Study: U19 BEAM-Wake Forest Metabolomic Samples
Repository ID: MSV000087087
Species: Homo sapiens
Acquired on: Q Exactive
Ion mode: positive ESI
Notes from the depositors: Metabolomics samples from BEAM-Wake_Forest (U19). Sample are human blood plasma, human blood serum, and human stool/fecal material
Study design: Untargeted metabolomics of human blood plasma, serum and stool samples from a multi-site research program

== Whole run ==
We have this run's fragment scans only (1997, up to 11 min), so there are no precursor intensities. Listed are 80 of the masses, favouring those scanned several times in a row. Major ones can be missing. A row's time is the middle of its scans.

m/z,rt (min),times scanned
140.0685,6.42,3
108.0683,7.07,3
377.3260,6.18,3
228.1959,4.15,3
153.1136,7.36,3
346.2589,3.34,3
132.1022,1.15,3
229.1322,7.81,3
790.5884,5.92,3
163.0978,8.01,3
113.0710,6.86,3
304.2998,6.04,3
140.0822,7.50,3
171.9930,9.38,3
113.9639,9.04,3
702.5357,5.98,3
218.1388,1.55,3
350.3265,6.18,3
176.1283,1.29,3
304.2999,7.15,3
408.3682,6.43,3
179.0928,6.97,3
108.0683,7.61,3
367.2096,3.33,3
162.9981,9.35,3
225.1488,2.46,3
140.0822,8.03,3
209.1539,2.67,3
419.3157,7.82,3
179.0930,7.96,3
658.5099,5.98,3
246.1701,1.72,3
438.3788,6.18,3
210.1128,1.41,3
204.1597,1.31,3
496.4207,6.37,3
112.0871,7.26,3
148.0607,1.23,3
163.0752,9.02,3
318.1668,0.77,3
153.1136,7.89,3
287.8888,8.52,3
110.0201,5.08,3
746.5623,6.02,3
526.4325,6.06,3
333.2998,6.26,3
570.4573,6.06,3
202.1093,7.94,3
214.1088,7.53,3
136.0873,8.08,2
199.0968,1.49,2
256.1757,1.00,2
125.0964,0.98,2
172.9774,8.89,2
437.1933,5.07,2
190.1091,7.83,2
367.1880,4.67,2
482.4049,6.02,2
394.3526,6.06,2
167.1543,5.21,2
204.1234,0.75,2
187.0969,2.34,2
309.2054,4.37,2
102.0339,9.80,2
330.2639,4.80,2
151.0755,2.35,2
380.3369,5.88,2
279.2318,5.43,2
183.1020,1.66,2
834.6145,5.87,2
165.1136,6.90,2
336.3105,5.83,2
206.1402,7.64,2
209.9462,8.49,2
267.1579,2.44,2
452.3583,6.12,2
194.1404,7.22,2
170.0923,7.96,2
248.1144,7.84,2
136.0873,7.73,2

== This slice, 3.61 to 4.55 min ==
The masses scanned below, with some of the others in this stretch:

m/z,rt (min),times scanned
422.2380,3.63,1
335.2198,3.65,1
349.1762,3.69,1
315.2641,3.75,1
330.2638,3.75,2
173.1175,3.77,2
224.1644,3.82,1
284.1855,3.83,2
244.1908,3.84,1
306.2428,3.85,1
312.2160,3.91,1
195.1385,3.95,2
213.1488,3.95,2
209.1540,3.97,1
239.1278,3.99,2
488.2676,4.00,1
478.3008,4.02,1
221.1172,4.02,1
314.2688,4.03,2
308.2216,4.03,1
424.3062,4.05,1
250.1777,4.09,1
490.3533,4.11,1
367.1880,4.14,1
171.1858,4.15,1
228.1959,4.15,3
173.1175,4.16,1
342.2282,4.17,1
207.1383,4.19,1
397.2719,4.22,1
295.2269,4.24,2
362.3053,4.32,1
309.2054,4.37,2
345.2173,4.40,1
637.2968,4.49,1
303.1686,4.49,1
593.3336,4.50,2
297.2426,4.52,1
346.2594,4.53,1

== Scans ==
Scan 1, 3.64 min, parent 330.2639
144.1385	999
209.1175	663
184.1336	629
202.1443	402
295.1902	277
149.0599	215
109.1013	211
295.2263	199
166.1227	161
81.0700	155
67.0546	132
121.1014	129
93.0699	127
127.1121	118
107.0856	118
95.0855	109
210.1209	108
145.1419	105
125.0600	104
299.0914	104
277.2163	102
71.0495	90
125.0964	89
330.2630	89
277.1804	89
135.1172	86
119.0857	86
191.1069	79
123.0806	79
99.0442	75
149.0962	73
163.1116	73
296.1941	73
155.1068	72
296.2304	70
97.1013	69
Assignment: Ion formula probably C18H36NO4+.
Assigned peaks: 67.0546 = C5H7+; 71.0495 = C4H7O+; 81.0700 = C6H9+; 93.0699 = C7H9+; 95.0855 = C7H11+; 97.1013 = C7H13+; 99.0442 = C5H7O2+; 107.0856 = C8H11+; 109.1013 = C8H13+; 119.0857 = C9H11+; 121.1014 = C9H13+; 123.0806 = C8H11O+; 125.0600 = C7H9O2+; 125.0964 = C8H13O+; 127.1121 = C8H15O+; 135.1172 = C10H15+; 144.1385 = C8H18NO+; 149.0599 = C9H9O2+; 149.0962 = C10H13O+; 155.1068 = C9H15O2+; 163.1116 = C11H15O+; 166.1227 = C10H16NO+; 184.1336 = C10H18NO2+; 202.1443 = C10H20NO3+; 277.2163 = C18H29O2+; 295.2263 = C18H31O3+; 330.2630 = precursor

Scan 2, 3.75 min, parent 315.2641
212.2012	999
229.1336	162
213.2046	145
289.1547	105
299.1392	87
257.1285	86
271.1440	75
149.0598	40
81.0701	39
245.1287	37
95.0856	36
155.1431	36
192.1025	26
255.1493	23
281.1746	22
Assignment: Tentatively 2-[3-(decanoylamino)propyl-dimethylazaniumyl]acetate, CCCCCCCCCC(=O)NCCC[N+](C)(C)CC(=O)[O-] (C17H34N2O3, [M+H]+).
Assigned peaks: 149.0598 = C9H9O2+; 212.2012 = C13H26NO+
Possible structures for C17H34N2O3 [M+H]+ (probability): 2-[3-(decanoylamino)propyl-dimethylazaniumyl]acetate, CCCCCCCCCC(=O)NCCC[N+](C)(C)CC(=O)[O-], p=70%; not listed, p=30%

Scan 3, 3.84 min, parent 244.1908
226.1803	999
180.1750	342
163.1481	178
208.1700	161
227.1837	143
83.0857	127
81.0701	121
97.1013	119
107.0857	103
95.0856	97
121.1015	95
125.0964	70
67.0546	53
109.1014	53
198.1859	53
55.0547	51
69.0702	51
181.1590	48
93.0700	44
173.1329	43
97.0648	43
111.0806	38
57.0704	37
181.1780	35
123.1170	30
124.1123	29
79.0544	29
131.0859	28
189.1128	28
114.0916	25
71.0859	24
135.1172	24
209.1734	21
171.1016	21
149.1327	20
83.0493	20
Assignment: Ion C13H26NO3+, likely [M+H]+ of C13H25NO3; structure open. Likely class: Fatty Acyls.
Assigned peaks: 55.0547 = C4H7+; 67.0546 = C5H7+; 69.0702 = C5H9+; 81.0701 = C6H9+; 83.0857 = C6H11+; 93.0700 = C7H9+; 95.0856 = C7H11+; 97.0648 = C6H9O+; 97.1013 = C7H13+; 107.0857 = C8H11+; 109.1014 = C8H13+; 121.1015 = C9H13+; 125.0964 = C8H13O+; 163.1481 = C12H19+; 173.1329 = C13H17+; 180.1750 = C12H22N+; 181.1590 = C12H21O+; 198.1859 = C12H24NO+; 208.1700 = C13H22NO+; 226.1803 = C13H24NO2+
Possible structures for C13H25NO3 [M+H]+ (probability): 13-amino-13-oxotridecanoic acid, NC(=O)CCCCCCCCCCCC(=O)O (in silico), p=21%; not listed, p=79%

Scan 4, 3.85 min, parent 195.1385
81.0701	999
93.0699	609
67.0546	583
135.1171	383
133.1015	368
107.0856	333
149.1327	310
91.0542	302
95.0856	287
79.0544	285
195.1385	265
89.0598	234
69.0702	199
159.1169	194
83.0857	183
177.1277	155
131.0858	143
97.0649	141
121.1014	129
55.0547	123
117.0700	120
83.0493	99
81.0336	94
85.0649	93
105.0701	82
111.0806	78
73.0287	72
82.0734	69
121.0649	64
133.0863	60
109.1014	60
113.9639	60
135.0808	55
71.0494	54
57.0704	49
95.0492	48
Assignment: Composition C12H19O2+; not identified further.
Assigned peaks: 55.0547 = C4H7+; 57.0704 = C4H9+; 67.0546 = C5H7+; 69.0702 = C5H9+; 71.0494 = C4H7O+; 73.0287 = C3H5O2+; 79.0544 = C6H7+; 81.0336 = C5H5O+; 81.0701 = C6H9+; 83.0493 = C5H7O+; 83.0857 = C6H11+; 85.0649 = C5H9O+; 91.0542 = C7H7+; 93.0699 = C7H9+; 95.0492 = C6H7O+; 95.0856 = C7H11+; 97.0649 = C6H9O+; 105.0701 = C8H9+; 107.0856 = C8H11+; 109.1014 = C8H13+; 111.0806 = C7H11O+; 117.0700 = C9H9+; 121.0649 = C8H9O+; 121.1014 = C9H13+; 131.0858 = C10H11+; 133.1015 = C10H13+; 135.0808 = C9H11O+; 135.1171 = C10H15+; 149.1327 = C11H17+; 159.1169 = C12H15+; 177.1277 = C12H17O+; 195.1385 = precursor

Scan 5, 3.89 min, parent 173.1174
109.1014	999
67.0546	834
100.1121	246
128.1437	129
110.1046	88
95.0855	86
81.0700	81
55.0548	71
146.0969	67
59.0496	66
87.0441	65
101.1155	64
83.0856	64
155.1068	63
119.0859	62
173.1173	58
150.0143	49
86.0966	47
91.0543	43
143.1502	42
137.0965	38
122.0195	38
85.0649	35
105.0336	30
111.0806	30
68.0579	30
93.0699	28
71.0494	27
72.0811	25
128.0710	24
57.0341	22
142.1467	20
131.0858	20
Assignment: Ion C9H17O3+, likely [M+H]+ of C9H16O3; structure open.
Assigned peaks: 55.0548 = C4H7+; 59.0496 = C3H7O+; 67.0546 = C5H7+; 81.0700 = C6H9+; 83.0856 = C6H11+; 87.0441 = C4H7O2+; 91.0543 = C7H7+; 95.0855 = C7H11+; 109.1014 = C8H13+; 119.0859 = C9H11+; 155.1068 = C9H15O2+; 173.1173 = precursor

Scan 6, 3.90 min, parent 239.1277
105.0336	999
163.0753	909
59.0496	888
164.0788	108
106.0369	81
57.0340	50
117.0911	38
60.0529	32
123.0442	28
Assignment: Ion C13H19O4+, likely [M+H]+ of C13H18O4; structure open. Likely class: Benzene and substituted derivatives.
Assigned peaks: 57.0340 = C3H5O+; 59.0496 = C3H7O+; 105.0336 = C7H5O+; 163.0753 = C10H11O2+
Possible structures for C13H18O4 [M+H]+ (probability): 1-(1-hydroxypropan-2-yloxy)propan-2-yl benzoate, CC(CO)OCC(C)OC(=O)c1ccccc1, p=5%; 3-(3-hydroxypropoxy)propyl benzoate, O=C(OCCCOCCCO)c1ccccc1, p=4%; 1-(2-hydroxypropoxy)propan-2-yl benzoate, CC(O)COCC(C)OC(=O)c1ccccc1, p=3%; not listed, p=88%

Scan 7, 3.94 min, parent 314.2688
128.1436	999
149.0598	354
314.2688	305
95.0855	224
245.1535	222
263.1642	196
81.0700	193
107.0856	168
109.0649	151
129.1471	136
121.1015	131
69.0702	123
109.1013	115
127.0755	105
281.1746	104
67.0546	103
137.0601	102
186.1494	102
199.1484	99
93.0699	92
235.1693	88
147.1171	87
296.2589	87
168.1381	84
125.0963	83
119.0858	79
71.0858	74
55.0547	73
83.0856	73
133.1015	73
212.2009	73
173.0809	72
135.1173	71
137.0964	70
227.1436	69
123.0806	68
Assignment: Ion C18H36NO3+, likely [M+H]+ of C18H35NO3; structure open.
Assigned peaks: 55.0547 = C4H7+; 67.0546 = C5H7+; 69.0702 = C5H9+; 71.0858 = C5H11+; 81.0700 = C6H9+; 83.0856 = C6H11+; 93.0699 = C7H9+; 95.0855 = C7H11+; 107.0856 = C8H11+; 109.0649 = C7H9O+; 109.1013 = C8H13+; 119.0858 = C9H11+; 121.1015 = C9H13+; 123.0806 = C8H11O+; 125.0963 = C8H13O+; 127.0755 = C7H11O2+; 128.1436 = C8H18N+; 133.1015 = C10H13+; 135.1173 = C10H15+; 137.0601 = C8H9O2+; 137.0964 = C9H13O+; 147.1171 = C11H15+; 168.1381 = C10H18NO+; 186.1494 = C10H20NO2+; 212.2009 = C13H26NO+; 296.2589 = C18H34NO2+; 314.2688 = precursor

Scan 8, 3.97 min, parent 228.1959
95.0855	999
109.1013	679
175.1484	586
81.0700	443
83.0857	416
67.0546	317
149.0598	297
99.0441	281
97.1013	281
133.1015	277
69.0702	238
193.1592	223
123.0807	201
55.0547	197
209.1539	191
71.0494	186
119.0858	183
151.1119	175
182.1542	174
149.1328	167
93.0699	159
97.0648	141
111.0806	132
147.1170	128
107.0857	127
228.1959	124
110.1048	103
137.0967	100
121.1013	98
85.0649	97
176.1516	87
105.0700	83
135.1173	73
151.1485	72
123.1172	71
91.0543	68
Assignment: Composition C13H26NO2+; not identified further.
Assigned peaks: 55.0547 = C4H7+; 67.0546 = C5H7+; 69.0702 = C5H9+; 71.0494 = C4H7O+; 81.0700 = C6H9+; 83.0857 = C6H11+; 85.0649 = C5H9O+; 91.0543 = C7H7+; 93.0699 = C7H9+; 95.0855 = C7H11+; 97.0648 = C6H9O+; 97.1013 = C7H13+; 99.0441 = C5H7O2+; 105.0700 = C8H9+; 107.0857 = C8H11+; 109.1013 = C8H13+; 111.0806 = C7H11O+; 119.0858 = C9H11+; 121.1013 = C9H13+; 123.0807 = C8H11O+; 123.1172 = C9H15+; 133.1015 = C10H13+; 135.1173 = C10H15+; 147.1170 = C11H15+; 149.1328 = C11H17+; 151.1119 = C10H15O+; 151.1485 = C11H19+; 175.1484 = C13H19+; 182.1542 = C11H20NO+; 193.1592 = C13H21O+; 228.1959 = precursor

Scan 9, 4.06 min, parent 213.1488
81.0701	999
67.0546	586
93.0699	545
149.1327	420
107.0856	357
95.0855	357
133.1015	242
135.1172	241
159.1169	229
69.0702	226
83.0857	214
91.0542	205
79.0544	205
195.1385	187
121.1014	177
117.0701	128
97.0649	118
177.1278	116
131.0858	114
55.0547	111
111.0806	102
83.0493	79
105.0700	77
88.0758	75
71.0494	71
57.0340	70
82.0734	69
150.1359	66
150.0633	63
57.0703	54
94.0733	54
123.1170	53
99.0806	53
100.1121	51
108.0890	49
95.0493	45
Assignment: Composition C12H21O3+; not identified further.
Assigned peaks: 55.0547 = C4H7+; 57.0340 = C3H5O+; 57.0703 = C4H9+; 67.0546 = C5H7+; 69.0702 = C5H9+; 71.0494 = C4H7O+; 79.0544 = C6H7+; 81.0701 = C6H9+; 83.0493 = C5H7O+; 83.0857 = C6H11+; 91.0542 = C7H7+; 93.0699 = C7H9+; 95.0493 = C6H7O+; 95.0855 = C7H11+; 97.0649 = C6H9O+; 99.0806 = C6H11O+; 105.0700 = C8H9+; 107.0856 = C8H11+; 111.0806 = C7H11O+; 117.0701 = C9H9+; 121.1014 = C9H13+; 123.1170 = C9H15+; 131.0858 = C10H11+; 133.1015 = C10H13+; 135.1172 = C10H15+; 149.1327 = C11H17+; 159.1169 = C12H15+; 177.1278 = C12H17O+; 195.1385 = C12H19O2+

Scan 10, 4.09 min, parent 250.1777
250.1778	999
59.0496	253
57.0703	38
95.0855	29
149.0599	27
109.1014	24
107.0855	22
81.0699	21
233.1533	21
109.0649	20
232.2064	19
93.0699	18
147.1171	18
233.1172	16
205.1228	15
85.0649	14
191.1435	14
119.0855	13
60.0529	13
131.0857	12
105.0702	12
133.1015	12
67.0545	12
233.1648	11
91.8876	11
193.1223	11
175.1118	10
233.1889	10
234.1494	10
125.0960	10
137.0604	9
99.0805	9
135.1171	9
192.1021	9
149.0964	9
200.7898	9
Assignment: [M+Na]+ of C13H25NO2; a weak lead is 13-aminotridec-8-enoic acid, NCCCCC=CCCCCCCC(=O)O or something close to it. Another ion of the same compound would help confirm this.
Assigned peaks: 57.0703 = C4H9+; 59.0496 = C3H7O+; 67.0545 = C5H7+; 81.0699 = C6H9+; 85.0649 = C5H9O+; 93.0699 = C7H9+; 95.0855 = C7H11+; 105.0702 = C8H9+; 107.0855 = C8H11+; 109.0649 = C7H9O+; 109.1014 = C8H13+; 119.0855 = C9H11+; 131.0857 = C10H11+; 133.1015 = C10H13+; 147.1171 = C11H15+; 191.1435 = C13H19O+; 250.1778 = precursor

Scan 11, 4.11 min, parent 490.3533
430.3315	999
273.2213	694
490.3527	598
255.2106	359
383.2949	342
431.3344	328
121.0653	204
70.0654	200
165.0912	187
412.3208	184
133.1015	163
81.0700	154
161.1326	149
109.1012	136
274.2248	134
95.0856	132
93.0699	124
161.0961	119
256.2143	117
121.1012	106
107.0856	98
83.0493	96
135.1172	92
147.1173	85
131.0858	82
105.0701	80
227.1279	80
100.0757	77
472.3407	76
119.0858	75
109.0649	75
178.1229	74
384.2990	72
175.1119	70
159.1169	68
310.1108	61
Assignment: Composition C29H48NO5+; not identified further.
Assigned peaks: 70.0654 = C4H8N+; 81.0700 = C6H9+; 83.0493 = C5H7O+; 93.0699 = C7H9+; 95.0856 = C7H11+; 100.0757 = C5H10NO+; 105.0701 = C8H9+; 107.0856 = C8H11+; 109.0649 = C7H9O+; 109.1012 = C8H13+; 119.0858 = C9H11+; 121.0653 = C8H9O+; 121.1012 = C9H13+; 131.0858 = C10H11+; 133.1015 = C10H13+; 135.1172 = C10H15+; 147.1173 = C11H15+; 159.1169 = C12H15+; 161.0961 = C11H13O+; 161.1326 = C12H17+; 165.0912 = C10H13O2+; 175.1119 = C12H15O+; 178.1229 = C11H16NO+; 227.1279 = C12H19O4+; 255.2106 = C19H27+; 273.2213 = C19H29O+; 383.2949 = C26H39O2+; 412.3208 = C27H42NO2+; 430.3315 = C27H44NO3+; 490.3527 = precursor

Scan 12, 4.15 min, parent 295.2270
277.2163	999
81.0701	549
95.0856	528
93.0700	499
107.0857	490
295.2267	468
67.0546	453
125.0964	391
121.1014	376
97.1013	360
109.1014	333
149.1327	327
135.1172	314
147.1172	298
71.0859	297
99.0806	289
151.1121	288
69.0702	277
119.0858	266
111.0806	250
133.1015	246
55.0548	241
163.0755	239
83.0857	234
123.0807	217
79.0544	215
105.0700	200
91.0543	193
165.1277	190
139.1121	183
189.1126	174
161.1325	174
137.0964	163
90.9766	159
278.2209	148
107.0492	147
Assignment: Composition C18H31O3+; not identified further.
Assigned peaks: 55.0548 = C4H7+; 67.0546 = C5H7+; 69.0702 = C5H9+; 71.0859 = C5H11+; 79.0544 = C6H7+; 81.0701 = C6H9+; 83.0857 = C6H11+; 91.0543 = C7H7+; 93.0700 = C7H9+; 95.0856 = C7H11+; 97.1013 = C7H13+; 99.0806 = C6H11O+; 105.0700 = C8H9+; 107.0492 = C7H7O+; 107.0857 = C8H11+; 109.1014 = C8H13+; 111.0806 = C7H11O+; 119.0858 = C9H11+; 121.1014 = C9H13+; 123.0807 = C8H11O+; 125.0964 = C8H13O+; 133.1015 = C10H13+; 135.1172 = C10H15+; 137.0964 = C9H13O+; 139.1121 = C9H15O+; 147.1172 = C11H15+; 149.1327 = C11H17+; 151.1121 = C10H15O+; 161.1325 = C12H17+; 165.1277 = C11H17O+; 277.2163 = C18H29O2+; 295.2267 = precursor

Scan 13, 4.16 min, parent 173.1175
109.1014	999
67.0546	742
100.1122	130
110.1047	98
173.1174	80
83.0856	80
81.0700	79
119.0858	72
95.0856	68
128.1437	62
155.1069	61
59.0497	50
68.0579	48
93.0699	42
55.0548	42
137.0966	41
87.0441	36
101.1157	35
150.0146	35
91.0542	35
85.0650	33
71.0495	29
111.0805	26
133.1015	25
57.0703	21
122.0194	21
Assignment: Ion C9H17O3+, likely [M+H]+ of C9H16O3; structure open.
Assigned peaks: 55.0548 = C4H7+; 59.0497 = C3H7O+; 67.0546 = C5H7+; 81.0700 = C6H9+; 83.0856 = C6H11+; 93.0699 = C7H9+; 95.0856 = C7H11+; 109.1014 = C8H13+; 119.0858 = C9H11+; 137.0966 = C9H13O+; 155.1069 = C9H15O2+; 173.1174 = precursor

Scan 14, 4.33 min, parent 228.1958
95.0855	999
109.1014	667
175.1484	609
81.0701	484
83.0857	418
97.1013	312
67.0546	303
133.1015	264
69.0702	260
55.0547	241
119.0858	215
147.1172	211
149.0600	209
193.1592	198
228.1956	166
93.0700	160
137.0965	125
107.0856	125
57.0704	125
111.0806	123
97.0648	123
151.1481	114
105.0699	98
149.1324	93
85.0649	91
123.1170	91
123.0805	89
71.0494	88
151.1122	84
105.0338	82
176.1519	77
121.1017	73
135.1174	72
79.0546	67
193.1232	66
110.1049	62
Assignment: This mass peaks at the same time as that of scan 10, and together they fit one molecule, C13H25NO2, as [M+Na]+ there and [M+H]+ here. The ion is then C13H26NO2+.
Assigned peaks: 55.0547 = C4H7+; 57.0704 = C4H9+; 67.0546 = C5H7+; 69.0702 = C5H9+; 71.0494 = C4H7O+; 79.0546 = C6H7+; 81.0701 = C6H9+; 83.0857 = C6H11+; 85.0649 = C5H9O+; 93.0700 = C7H9+; 95.0855 = C7H11+; 97.0648 = C6H9O+; 97.1013 = C7H13+; 105.0699 = C8H9+; 107.0856 = C8H11+; 109.1014 = C8H13+; 111.0806 = C7H11O+; 119.0858 = C9H11+; 121.1017 = C9H13+; 123.0805 = C8H11O+; 123.1170 = C9H15+; 133.1015 = C10H13+; 135.1174 = C10H15+; 147.1172 = C11H15+; 149.1324 = C11H17+; 151.1122 = C10H15O+; 151.1481 = C11H19+; 175.1484 = C13H19+; 193.1592 = C13H21O+; 228.1956 = precursor

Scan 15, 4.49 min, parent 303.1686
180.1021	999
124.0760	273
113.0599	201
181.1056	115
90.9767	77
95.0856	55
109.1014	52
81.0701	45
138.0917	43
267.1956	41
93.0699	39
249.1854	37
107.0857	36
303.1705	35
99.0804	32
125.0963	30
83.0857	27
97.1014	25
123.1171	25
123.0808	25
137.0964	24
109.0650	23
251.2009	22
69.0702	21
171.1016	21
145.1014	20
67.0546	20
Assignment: Fragments with one fitting formula: 124.0760 C7H10NO+, 113.0599 C6H9O2+, 109.1014 C8H13+, 95.0856 C7H11+.

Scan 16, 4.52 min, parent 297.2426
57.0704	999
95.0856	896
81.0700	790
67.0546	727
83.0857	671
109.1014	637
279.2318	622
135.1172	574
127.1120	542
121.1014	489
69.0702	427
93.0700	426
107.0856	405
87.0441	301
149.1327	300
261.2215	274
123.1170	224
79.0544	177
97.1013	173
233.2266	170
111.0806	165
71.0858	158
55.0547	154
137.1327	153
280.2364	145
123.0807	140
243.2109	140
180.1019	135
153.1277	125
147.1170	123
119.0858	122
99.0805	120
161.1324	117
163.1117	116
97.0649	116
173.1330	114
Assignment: Composition C18H33O3+; not identified further.
Assigned peaks: 55.0547 = C4H7+; 57.0704 = C4H9+; 67.0546 = C5H7+; 69.0702 = C5H9+; 71.0858 = C5H11+; 79.0544 = C6H7+; 81.0700 = C6H9+; 83.0857 = C6H11+; 87.0441 = C4H7O2+; 93.0700 = C7H9+; 95.0856 = C7H11+; 97.0649 = C6H9O+; 97.1013 = C7H13+; 99.0805 = C6H11O+; 107.0856 = C8H11+; 109.1014 = C8H13+; 111.0806 = C7H11O+; 119.0858 = C9H11+; 121.1014 = C9H13+; 123.0807 = C8H11O+; 123.1170 = C9H15+; 127.1120 = C8H15O+; 135.1172 = C10H15+; 137.1327 = C10H17+; 147.1170 = C11H15+; 149.1327 = C11H17+; 153.1277 = C10H17O+; 161.1324 = C12H17+; 163.1117 = C11H15O+; 233.2266 = C17H29+; 243.2109 = C18H27+; 261.2215 = C18H29O+; 279.2318 = C18H31O2+

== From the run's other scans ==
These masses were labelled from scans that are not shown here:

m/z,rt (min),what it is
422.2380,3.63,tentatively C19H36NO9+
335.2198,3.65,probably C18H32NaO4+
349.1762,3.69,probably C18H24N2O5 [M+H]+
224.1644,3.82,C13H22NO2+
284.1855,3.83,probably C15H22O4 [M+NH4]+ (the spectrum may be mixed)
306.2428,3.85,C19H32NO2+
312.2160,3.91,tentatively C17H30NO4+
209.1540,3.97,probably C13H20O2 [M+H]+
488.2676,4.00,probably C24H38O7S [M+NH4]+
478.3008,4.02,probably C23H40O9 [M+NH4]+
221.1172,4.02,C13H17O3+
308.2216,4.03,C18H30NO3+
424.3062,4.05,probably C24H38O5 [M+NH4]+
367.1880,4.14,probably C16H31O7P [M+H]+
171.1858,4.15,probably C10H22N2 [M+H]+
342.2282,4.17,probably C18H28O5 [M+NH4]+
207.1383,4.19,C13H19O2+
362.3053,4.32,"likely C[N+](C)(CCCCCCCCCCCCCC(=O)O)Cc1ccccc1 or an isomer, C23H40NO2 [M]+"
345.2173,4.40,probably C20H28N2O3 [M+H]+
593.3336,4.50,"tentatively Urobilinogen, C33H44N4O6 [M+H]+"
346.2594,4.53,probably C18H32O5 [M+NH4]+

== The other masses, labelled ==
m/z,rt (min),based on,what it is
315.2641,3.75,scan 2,"tentatively 2-[3-(decanoylamino)propyl-dimethylazaniumyl]acetate, C17H34N2O3 [M+H]+, usually a lab contaminant"
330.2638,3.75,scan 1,tentatively C18H36NO4+
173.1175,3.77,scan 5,probably C9H16O3 [M+H]+
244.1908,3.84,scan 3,probably C13H25NO3 [M+H]+
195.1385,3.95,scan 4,C12H19O2+
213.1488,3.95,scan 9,C12H21O3+
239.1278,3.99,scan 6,probably C13H18O4 [M+H]+
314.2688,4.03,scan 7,probably C18H35NO3 [M+H]+
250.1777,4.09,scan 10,"tentatively 13-aminotridec-8-enoic acid or an isomer, C13H25NO2 [M+Na]+"
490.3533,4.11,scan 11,C29H48NO5+
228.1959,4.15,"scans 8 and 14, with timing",probably [M+H]+ of the molecule that gives 250.1777 (tentatively 13-aminotridec-8-enoic acid or an isomer)
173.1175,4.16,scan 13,probably C9H16O3 [M+H]+
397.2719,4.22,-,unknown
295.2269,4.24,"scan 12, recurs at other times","C18H31O3+ (perhaps background, or a peak's tail)"
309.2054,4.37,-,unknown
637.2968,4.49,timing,probably [M+2Na-H]+ of the molecule that gives 593.3336 (tentatively Urobilinogen)
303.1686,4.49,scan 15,unknown
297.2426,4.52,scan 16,C18H33O3+

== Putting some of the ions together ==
- At 4.09 min, 2 masses probably come from one molecule, tentatively 13-aminotridec-8-enoic acid or an isomer (C13H25NO2): 250.1777 [M+Na]+ and 228.1959 [M+H]+.
- At 4.50 min, 2 masses probably come from one molecule, tentatively Urobilinogen (C33H44N4O6): 593.3336 [M+H]+ and 637.2968 [M+2Na-H]+.